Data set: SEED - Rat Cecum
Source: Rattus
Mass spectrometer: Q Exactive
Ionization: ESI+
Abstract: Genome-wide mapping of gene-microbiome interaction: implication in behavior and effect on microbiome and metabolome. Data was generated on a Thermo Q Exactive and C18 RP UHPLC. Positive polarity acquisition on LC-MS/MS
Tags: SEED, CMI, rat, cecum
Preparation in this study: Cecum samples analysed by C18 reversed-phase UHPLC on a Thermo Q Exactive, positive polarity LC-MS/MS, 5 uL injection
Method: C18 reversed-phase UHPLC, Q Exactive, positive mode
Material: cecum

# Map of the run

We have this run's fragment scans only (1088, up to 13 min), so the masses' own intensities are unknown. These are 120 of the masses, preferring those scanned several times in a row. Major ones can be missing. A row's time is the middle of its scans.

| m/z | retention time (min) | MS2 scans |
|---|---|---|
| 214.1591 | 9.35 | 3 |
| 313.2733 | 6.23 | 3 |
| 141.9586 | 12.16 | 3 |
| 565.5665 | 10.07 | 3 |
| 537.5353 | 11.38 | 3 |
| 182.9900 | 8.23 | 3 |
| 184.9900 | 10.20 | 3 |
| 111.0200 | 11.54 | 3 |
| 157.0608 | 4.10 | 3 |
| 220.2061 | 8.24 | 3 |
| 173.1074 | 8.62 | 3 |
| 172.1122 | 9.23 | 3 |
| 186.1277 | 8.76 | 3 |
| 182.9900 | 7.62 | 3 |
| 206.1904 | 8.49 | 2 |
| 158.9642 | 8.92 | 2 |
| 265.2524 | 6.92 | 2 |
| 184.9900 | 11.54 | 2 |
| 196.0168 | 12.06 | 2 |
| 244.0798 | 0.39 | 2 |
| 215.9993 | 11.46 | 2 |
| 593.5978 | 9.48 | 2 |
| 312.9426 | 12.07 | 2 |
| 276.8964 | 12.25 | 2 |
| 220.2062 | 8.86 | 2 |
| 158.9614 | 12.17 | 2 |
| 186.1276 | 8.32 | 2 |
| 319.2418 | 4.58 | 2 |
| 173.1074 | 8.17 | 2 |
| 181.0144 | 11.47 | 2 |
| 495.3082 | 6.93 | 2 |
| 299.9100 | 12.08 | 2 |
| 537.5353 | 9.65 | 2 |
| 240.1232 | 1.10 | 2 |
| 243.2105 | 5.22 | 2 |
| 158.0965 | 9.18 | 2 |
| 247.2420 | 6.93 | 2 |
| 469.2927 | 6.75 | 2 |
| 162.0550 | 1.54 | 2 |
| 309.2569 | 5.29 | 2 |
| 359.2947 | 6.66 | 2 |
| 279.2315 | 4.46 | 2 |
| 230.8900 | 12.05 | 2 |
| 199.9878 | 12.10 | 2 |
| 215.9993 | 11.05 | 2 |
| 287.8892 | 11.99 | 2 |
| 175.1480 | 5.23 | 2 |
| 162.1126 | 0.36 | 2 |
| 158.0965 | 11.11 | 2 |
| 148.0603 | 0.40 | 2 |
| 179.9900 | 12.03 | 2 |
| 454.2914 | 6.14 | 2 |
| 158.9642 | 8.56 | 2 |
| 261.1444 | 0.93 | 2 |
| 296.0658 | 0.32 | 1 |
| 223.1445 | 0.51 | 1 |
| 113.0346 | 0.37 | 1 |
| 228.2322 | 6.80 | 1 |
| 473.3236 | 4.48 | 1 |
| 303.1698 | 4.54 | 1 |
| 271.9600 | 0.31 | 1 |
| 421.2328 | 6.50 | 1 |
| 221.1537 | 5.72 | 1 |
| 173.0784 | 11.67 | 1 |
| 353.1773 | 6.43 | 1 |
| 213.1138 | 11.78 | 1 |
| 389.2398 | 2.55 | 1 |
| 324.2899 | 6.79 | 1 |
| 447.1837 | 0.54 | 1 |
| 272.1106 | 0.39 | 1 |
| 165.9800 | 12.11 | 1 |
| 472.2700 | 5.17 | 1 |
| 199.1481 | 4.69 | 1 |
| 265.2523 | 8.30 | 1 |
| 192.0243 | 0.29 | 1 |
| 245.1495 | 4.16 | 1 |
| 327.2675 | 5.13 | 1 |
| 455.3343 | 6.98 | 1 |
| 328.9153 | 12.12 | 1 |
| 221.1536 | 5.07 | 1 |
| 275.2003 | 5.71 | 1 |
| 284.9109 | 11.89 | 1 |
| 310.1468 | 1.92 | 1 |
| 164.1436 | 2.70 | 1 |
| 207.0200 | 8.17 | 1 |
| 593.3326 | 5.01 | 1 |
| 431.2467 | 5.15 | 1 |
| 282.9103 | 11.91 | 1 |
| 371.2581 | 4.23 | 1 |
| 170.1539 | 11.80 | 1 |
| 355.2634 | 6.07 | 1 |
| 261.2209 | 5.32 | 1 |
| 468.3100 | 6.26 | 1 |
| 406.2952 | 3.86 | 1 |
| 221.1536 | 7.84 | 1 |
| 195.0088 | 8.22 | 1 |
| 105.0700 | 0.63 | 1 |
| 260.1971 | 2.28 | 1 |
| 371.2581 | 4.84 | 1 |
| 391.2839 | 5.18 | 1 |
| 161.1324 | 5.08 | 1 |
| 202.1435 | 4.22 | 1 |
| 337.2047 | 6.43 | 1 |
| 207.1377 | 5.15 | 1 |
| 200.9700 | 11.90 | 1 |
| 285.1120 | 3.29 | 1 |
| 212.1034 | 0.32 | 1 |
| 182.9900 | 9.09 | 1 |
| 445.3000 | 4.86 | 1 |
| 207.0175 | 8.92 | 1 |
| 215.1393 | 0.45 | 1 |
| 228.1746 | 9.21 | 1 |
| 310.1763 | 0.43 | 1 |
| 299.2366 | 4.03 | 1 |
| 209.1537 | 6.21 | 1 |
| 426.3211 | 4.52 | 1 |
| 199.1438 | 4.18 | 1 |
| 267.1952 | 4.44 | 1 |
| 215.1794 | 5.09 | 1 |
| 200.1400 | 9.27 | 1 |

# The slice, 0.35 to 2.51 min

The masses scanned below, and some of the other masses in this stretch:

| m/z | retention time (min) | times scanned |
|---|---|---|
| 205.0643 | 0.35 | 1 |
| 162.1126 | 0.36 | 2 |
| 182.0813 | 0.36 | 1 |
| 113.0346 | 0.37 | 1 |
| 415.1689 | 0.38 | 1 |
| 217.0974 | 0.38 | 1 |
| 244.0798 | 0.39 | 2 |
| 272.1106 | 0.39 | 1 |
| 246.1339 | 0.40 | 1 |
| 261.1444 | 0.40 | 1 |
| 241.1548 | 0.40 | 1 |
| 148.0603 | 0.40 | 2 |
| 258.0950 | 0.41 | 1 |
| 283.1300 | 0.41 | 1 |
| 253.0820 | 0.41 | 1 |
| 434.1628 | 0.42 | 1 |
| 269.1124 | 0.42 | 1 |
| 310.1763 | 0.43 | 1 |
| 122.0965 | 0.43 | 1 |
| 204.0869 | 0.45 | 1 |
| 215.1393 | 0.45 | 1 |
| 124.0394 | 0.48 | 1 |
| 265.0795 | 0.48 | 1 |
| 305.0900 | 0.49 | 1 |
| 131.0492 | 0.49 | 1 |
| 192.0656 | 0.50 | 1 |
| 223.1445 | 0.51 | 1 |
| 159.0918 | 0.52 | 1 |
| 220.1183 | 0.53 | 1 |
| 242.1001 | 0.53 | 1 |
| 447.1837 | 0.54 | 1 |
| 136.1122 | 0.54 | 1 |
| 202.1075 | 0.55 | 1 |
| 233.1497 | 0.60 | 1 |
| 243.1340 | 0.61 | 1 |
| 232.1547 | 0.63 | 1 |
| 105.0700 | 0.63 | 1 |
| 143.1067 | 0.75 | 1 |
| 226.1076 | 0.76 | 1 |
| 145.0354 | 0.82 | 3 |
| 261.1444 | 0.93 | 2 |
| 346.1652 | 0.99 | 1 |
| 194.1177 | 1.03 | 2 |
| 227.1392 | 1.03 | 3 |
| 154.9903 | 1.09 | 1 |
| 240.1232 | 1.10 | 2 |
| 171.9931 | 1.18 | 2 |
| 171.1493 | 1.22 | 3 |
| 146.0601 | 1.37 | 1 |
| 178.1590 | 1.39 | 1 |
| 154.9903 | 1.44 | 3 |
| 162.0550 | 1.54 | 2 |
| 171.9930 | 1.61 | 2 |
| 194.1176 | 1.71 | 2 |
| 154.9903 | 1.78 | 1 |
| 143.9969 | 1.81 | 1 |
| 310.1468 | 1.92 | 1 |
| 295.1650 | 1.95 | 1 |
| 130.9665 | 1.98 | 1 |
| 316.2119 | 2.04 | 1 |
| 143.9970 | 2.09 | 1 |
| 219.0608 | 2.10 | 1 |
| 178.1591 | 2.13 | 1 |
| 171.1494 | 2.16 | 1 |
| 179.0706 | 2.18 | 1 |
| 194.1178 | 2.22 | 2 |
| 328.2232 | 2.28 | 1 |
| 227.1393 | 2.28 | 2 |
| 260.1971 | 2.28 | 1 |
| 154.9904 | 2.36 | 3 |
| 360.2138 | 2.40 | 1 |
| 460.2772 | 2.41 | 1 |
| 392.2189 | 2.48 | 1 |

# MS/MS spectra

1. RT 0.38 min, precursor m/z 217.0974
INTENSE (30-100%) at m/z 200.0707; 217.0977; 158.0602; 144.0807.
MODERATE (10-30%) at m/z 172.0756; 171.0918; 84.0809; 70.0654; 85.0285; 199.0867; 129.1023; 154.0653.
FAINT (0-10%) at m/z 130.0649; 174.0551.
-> Ion formula C12H13N2O2+; adduct and structure open.

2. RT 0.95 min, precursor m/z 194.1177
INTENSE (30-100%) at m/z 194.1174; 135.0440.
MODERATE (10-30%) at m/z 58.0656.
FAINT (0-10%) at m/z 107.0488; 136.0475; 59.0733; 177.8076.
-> Tentatively (4-carboxyphenyl)methyl-trimethylazanium, C[N+](C)(C)Cc1ccc(C(=O)O)cc1 (C11H16NO2, [M]+).
Possible structures for C11H16NO2 [M]+ (probability): (4-carboxyphenyl)methyl-trimethylazanium, C[N+](C)(C)Cc1ccc(C(=O)O)cc1 (58%) | (3-carboxyphenyl)methyl-trimethylazanium, C[N+](C)(C)Cc1cccc(C(=O)O)c1 (6%) | other (36%)

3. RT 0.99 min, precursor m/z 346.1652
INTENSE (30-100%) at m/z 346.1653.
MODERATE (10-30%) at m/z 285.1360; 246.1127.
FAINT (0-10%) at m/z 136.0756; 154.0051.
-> Ion C19H24NO5+, likely [M+H]+ of C19H23NO5; structure open.
Possible structures for C19H23NO5 [M+H]+ (probability): COc1ccc(CC(=O)c2ccoc2C)c(NC(=O)OC(C)(C)C)c1 (13%) | other (87%)

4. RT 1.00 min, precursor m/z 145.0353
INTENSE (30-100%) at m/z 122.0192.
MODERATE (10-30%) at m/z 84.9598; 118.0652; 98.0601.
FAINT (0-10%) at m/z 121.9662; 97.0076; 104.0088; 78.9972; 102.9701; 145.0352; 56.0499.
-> Unassigned.

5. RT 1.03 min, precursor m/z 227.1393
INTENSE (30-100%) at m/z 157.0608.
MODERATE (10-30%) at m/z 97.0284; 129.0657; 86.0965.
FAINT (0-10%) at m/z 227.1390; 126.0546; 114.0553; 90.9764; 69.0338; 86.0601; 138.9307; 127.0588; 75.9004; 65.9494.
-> Likely pentobarbital, CCCC(C)C1(CC)C(=O)NC(=O)NC1=O (C11H18N2O3, [M+H]+).
Possible structures for C11H18N2O3 [M+H]+ (probability): pentobarbital, CCCC(C)C1(CC)C(=O)NC(=O)NC1=O (76%) | 5-ethyl-5-pentan-3-yl-1,3-diazinane-2,4,6-trione, CCC(CC)C1(CC)C(=O)NC(=O)NC1=O (5%) | other (19%)

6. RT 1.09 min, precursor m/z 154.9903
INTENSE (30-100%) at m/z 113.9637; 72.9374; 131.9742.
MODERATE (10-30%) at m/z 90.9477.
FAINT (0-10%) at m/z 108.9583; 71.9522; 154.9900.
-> Reads as inorganic or metal-containing ion.

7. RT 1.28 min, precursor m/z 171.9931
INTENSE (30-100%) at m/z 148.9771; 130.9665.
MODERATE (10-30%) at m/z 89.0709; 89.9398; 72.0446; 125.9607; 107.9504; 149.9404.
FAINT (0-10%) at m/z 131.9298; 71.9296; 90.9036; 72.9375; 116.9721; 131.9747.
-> Reads as inorganic or metal-containing ion.

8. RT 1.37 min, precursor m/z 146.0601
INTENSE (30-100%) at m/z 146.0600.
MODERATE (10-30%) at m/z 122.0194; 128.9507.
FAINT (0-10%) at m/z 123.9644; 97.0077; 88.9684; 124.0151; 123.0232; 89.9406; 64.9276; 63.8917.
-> Ion formula C9H8NO+; adduct and structure open. A better scan would help confirm this.

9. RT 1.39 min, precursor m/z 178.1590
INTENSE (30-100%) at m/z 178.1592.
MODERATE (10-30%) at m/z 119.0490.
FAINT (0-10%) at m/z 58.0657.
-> Ion formula probably C12H20N+.

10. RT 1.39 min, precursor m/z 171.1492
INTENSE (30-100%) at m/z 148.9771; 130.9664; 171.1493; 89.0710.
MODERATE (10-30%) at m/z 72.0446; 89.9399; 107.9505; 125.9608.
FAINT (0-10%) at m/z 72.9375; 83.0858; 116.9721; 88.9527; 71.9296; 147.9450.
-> Ion formula probably C9H19N2O+. Much of the strong signal is not assigned to this ion.

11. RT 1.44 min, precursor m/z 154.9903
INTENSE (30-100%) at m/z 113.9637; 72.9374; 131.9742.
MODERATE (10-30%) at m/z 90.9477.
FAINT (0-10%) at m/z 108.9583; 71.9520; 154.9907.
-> Reads as inorganic or metal-containing ion.

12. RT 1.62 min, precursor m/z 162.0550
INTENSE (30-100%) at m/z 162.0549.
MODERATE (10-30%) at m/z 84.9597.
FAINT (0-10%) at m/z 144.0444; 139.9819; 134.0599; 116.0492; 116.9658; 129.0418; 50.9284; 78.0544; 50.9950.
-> Ion formula probably C9H8NO2+.

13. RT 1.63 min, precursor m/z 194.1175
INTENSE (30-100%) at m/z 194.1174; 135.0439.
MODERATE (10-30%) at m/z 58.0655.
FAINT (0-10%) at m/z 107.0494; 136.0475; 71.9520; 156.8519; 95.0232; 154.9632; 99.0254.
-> Tentatively (4-carboxyphenyl)methyl-trimethylazanium, C[N+](C)(C)Cc1ccc(C(=O)O)cc1 (C11H16NO2, [M]+).
Possible structures for C11H16NO2 [M]+ (probability): (4-carboxyphenyl)methyl-trimethylazanium, C[N+](C)(C)Cc1ccc(C(=O)O)cc1 (58%) | (3-carboxyphenyl)methyl-trimethylazanium, C[N+](C)(C)Cc1cccc(C(=O)O)c1 (6%) | other (36%)

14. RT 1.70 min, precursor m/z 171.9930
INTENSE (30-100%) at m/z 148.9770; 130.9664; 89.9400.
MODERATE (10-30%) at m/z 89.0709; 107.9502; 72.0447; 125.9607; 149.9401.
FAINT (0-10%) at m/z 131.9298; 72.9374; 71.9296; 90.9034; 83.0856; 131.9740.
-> Reads as inorganic or metal-containing ion.

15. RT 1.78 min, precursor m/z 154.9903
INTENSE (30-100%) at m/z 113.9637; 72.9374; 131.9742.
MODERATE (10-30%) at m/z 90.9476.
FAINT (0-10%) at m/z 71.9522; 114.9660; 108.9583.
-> Reads as inorganic or metal-containing ion.

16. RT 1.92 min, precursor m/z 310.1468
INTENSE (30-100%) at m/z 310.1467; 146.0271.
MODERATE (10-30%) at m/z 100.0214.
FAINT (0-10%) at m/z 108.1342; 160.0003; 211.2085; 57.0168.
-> Ion formula probably C16H24NO3S+. A better scan would help confirm this.
Possible structures for C16H23NO3S [M+H]+ (probability): CCC(C)(C)c1ccc(OCC2NC(C(=O)O)CS2)cc1 (24%) | Cc1ccc(C(C)(C)C)c(OCC2NC(C(=O)O)CS2)c1 (7%) | other (69%)

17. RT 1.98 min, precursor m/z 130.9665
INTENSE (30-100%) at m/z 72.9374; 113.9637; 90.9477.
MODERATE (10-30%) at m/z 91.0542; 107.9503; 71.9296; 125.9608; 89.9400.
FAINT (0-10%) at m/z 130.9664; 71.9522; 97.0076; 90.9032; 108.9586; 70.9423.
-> Reads as inorganic or metal-containing ion.

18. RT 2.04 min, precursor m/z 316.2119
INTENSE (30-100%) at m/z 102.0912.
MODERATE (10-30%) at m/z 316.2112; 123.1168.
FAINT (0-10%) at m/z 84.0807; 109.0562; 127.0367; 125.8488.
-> Ion C16H30NO5+, likely [M+H]+ of C16H29NO5; structure open.
Possible structures for C16H29NO5 [M+H]+ (probability): COC(=O)CCC(=O)OCCN1C(C)(C)CC(O)CC1(C)C (11%) | CC1(C)CC(OC(=O)CCCC(=O)O)CC(C)(C)N1CCO (in silico) (3%) | COC(=O)CCC(=O)OC1CC(C)(C)N(CCO)C(C)(C)C1 (in silico) (3%) | other (83%)

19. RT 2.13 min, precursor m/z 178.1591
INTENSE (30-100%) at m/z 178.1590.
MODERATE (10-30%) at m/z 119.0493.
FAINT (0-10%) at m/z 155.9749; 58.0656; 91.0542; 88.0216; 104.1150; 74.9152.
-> Ion formula probably C12H20N+.

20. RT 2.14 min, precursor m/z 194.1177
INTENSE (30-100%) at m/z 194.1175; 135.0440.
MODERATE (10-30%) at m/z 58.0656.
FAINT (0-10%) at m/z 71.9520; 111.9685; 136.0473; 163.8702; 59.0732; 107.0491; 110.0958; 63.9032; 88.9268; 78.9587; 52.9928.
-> Tentatively (4-carboxyphenyl)methyl-trimethylazanium, C[N+](C)(C)Cc1ccc(C(=O)O)cc1 (C11H16NO2, [M]+).
Possible structures for C11H16NO2 [M]+ (probability): (4-carboxyphenyl)methyl-trimethylazanium, C[N+](C)(C)Cc1ccc(C(=O)O)cc1 (57%) | (3-carboxyphenyl)methyl-trimethylazanium, C[N+](C)(C)Cc1cccc(C(=O)O)c1 (6%) | other (37%)

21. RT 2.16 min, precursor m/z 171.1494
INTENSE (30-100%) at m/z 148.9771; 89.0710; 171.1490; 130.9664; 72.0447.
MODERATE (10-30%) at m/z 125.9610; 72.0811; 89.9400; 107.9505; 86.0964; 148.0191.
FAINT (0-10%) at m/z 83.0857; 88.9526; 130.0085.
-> Ion formula probably C9H19N2O+. Much of the strong signal is not assigned to this ion.

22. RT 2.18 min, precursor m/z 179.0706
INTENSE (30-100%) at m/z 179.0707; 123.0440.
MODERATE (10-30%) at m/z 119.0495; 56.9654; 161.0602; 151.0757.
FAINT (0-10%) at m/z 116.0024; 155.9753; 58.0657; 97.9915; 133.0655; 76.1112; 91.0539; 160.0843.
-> Ion C10H11O3+, likely [M+H]+ of C10H10O3; structure open.
Possible structures for C10H10O3 [M+H]+ (probability): 5,6-dihydroxy-2-methyl-2,3-dihydroinden-1-one, CC1Cc2cc(O)c(O)cc2C1=O (9%) | Coniferyl aldehyde, COc1cc(C=CC=O)ccc1O (5%) | other (86%)

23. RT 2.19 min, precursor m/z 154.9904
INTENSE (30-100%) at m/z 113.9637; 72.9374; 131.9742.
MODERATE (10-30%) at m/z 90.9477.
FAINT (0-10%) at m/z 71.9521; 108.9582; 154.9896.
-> Reads as inorganic or metal-containing ion.

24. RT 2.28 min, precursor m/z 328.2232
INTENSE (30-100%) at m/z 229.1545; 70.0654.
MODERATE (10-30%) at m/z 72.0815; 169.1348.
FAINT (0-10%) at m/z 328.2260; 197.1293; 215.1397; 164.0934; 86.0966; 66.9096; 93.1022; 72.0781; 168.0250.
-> [M+H]+ of C16H29N3O4; a weak lead is Diprotin B, CC(C)CC(NC(=O)C1CCCN1C(=O)C(N)C(C)C)C(=O)O or something close to it.
Possible structures for C16H29N3O4 [M+H]+ (probability): Diprotin B, CC(C)CC(NC(=O)C1CCCN1C(=O)C(N)C(C)C)C(=O)O (30%) | CCC(C)C(NC(=O)C1CCCN1C(=O)C(N)C(C)C)C(=O)O (11%) | other (59%)

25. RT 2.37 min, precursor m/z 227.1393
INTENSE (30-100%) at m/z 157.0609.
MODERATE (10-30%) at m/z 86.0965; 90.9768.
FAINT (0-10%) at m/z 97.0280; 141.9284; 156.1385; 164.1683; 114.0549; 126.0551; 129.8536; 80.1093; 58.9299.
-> Likely pentobarbital, CCCC(C)C1(CC)C(=O)NC(=O)NC1=O (C11H18N2O3, [M+H]+).
Possible structures for C11H18N2O3 [M+H]+ (probability): pentobarbital, CCCC(C)C1(CC)C(=O)NC(=O)NC1=O (75%) | 5-ethyl-5-pentan-3-yl-1,3-diazinane-2,4,6-trione, CCC(CC)C1(CC)C(=O)NC(=O)NC1=O (5%) | other (20%)

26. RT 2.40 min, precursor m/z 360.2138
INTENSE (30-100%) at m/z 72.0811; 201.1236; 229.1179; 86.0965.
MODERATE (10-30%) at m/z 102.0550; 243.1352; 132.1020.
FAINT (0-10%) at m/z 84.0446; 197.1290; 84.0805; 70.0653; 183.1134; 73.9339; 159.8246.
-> Ion C16H30N3O6+, likely [M+H]+ of C16H29N3O6; structure open.
Possible structures for C16H29N3O6 [M+H]+ (probability): Val-Glu-Ile, CCC(C)C(NC(=O)C(CCC(=O)O)NC(=O)C(N)C(C)C)C(=O)O (7%) | Glu-Val-Ile, CCC(C)C(NC(=O)C(NC(=O)C(N)CCC(=O)O)C(C)C)C(=O)O (3%) | other (90%)

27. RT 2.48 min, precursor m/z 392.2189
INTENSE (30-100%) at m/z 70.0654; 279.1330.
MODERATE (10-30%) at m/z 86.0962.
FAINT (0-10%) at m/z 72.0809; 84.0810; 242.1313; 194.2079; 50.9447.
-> Ion C20H30N3O5+, likely [M+H]+ of C20H29N3O5; structure open.
Possible structures for C20H29N3O5 [M+H]+ (probability): Ile-Pro-Tyr, CCC(C)C(N)C(=O)N1CCCC1C(=O)NC(Cc1ccc(O)cc1)C(=O)O (7%) | Leu-Pro-Tyr, CC(C)CC(N)C(=O)N1CCCC1C(=O)NC(Cc1ccc(O)cc1)C(=O)O (6%) | other (87%)

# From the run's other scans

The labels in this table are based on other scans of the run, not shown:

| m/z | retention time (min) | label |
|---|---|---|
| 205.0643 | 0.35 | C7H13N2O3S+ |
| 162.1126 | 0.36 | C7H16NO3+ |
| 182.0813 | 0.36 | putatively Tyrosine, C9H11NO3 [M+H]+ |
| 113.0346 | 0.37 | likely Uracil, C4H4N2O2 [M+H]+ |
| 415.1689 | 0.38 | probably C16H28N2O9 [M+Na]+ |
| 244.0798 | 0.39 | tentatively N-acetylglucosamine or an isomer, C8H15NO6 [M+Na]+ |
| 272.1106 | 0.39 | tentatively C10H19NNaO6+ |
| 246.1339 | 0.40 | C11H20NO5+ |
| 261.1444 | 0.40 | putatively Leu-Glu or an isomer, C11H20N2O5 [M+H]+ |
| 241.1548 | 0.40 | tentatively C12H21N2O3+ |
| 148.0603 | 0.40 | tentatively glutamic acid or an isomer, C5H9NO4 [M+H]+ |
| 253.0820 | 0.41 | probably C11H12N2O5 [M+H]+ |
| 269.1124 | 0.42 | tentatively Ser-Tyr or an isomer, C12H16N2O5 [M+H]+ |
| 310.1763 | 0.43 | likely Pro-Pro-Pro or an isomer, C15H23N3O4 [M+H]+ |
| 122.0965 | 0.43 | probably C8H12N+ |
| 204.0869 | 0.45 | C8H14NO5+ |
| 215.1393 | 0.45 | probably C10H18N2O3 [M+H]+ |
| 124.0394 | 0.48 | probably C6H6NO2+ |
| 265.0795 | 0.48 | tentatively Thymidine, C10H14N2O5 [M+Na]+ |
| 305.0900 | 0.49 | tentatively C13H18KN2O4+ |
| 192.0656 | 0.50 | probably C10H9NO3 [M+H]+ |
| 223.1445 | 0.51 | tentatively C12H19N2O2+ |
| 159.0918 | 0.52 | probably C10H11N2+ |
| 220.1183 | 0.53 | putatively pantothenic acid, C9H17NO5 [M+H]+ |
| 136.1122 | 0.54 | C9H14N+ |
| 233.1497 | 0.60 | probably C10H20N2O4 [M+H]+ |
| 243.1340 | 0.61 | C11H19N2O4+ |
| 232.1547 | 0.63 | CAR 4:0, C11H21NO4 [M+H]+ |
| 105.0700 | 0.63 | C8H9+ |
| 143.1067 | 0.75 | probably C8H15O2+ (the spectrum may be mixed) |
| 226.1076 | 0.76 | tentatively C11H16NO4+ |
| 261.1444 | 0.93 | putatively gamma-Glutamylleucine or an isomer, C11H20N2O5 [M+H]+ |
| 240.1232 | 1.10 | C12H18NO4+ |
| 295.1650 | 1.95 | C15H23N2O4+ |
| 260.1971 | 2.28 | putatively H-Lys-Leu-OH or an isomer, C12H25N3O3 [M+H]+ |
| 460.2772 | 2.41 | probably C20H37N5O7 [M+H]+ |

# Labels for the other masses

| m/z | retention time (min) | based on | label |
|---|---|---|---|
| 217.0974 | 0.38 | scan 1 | C12H13N2O2+ |
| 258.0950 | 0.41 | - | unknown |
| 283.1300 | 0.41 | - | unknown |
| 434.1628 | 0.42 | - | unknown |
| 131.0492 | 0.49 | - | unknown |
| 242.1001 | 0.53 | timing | probably [M+Na]+ of the molecule that gives 220.1183 (putatively pantothenic acid) |
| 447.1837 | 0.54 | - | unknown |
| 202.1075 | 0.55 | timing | probably [M+H-H2O]+ of the molecule that gives 220.1183 (putatively pantothenic acid) |
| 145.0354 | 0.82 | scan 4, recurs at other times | unknown (perhaps background, or a peak's tail) |
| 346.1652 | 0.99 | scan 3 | probably C19H23NO5 [M+H]+ |
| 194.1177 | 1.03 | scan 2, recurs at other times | tentatively (4-carboxyphenyl)methyl-trimethylazanium, C11H16NO2 [M]+, usually a lab contaminant (perhaps background, or a peak's tail) |
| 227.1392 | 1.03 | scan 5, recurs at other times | likely pentobarbital, C11H18N2O3 [M+H]+ (perhaps background, or a peak's tail) |
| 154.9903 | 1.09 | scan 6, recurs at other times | probably an inorganic or metal-containing ion (perhaps background, or a peak's tail) |
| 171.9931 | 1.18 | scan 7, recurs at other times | probably an inorganic or metal-containing ion (perhaps background, or a peak's tail) |
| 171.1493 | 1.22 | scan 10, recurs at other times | tentatively C9H19N2O+ (the spectrum may be mixed) (perhaps background, or a peak's tail) |
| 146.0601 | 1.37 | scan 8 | probably C9H8NO+ |
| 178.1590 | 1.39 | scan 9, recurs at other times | tentatively C12H20N+ (perhaps background, or a peak's tail) |
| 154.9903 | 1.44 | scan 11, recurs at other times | probably an inorganic or metal-containing ion (perhaps background, or a peak's tail) |
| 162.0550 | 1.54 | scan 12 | tentatively C9H8NO2+ |
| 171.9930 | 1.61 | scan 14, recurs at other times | probably an inorganic or metal-containing ion (perhaps background, or a peak's tail) |
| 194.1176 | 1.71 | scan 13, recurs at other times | tentatively (4-carboxyphenyl)methyl-trimethylazanium, C11H16NO2 [M]+, usually a lab contaminant (perhaps background, or a peak's tail) |
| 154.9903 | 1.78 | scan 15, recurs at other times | probably an inorganic or metal-containing ion (perhaps background, or a peak's tail) |
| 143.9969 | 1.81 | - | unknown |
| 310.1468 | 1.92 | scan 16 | tentatively C16H24NO3S+ |
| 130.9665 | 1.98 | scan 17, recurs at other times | probably an inorganic or metal-containing ion (perhaps background, or a peak's tail) |
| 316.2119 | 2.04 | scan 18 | probably C16H29NO5 [M+H]+ |
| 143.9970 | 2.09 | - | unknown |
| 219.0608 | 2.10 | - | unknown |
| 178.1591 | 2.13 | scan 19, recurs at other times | tentatively C12H20N+ (perhaps background, or a peak's tail) |
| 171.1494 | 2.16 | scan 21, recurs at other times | tentatively C9H19N2O+ (the spectrum may be mixed) (perhaps background, or a peak's tail) |
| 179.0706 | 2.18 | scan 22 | probably C10H10O3 [M+H]+ |
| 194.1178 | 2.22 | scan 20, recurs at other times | tentatively (4-carboxyphenyl)methyl-trimethylazanium, C11H16NO2 [M]+, usually a lab contaminant (perhaps background, or a peak's tail) |
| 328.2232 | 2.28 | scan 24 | tentatively Diprotin B or an isomer, C16H29N3O4 [M+H]+ |
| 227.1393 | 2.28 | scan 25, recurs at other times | likely pentobarbital, C11H18N2O3 [M+H]+ (perhaps background, or a peak's tail) |
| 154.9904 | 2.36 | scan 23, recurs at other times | probably an inorganic or metal-containing ion (perhaps background, or a peak's tail) |
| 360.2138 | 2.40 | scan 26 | probably C16H29N3O6 [M+H]+ |
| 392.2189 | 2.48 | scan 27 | probably C20H29N3O5 [M+H]+ |

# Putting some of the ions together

- At 0.53 min, 3 masses probably come from one molecule, putatively pantothenic acid (C9H17NO5): 220.1183 [M+H]+, 242.1001 [M+Na]+ and 202.1075 [M+H-H2O]+.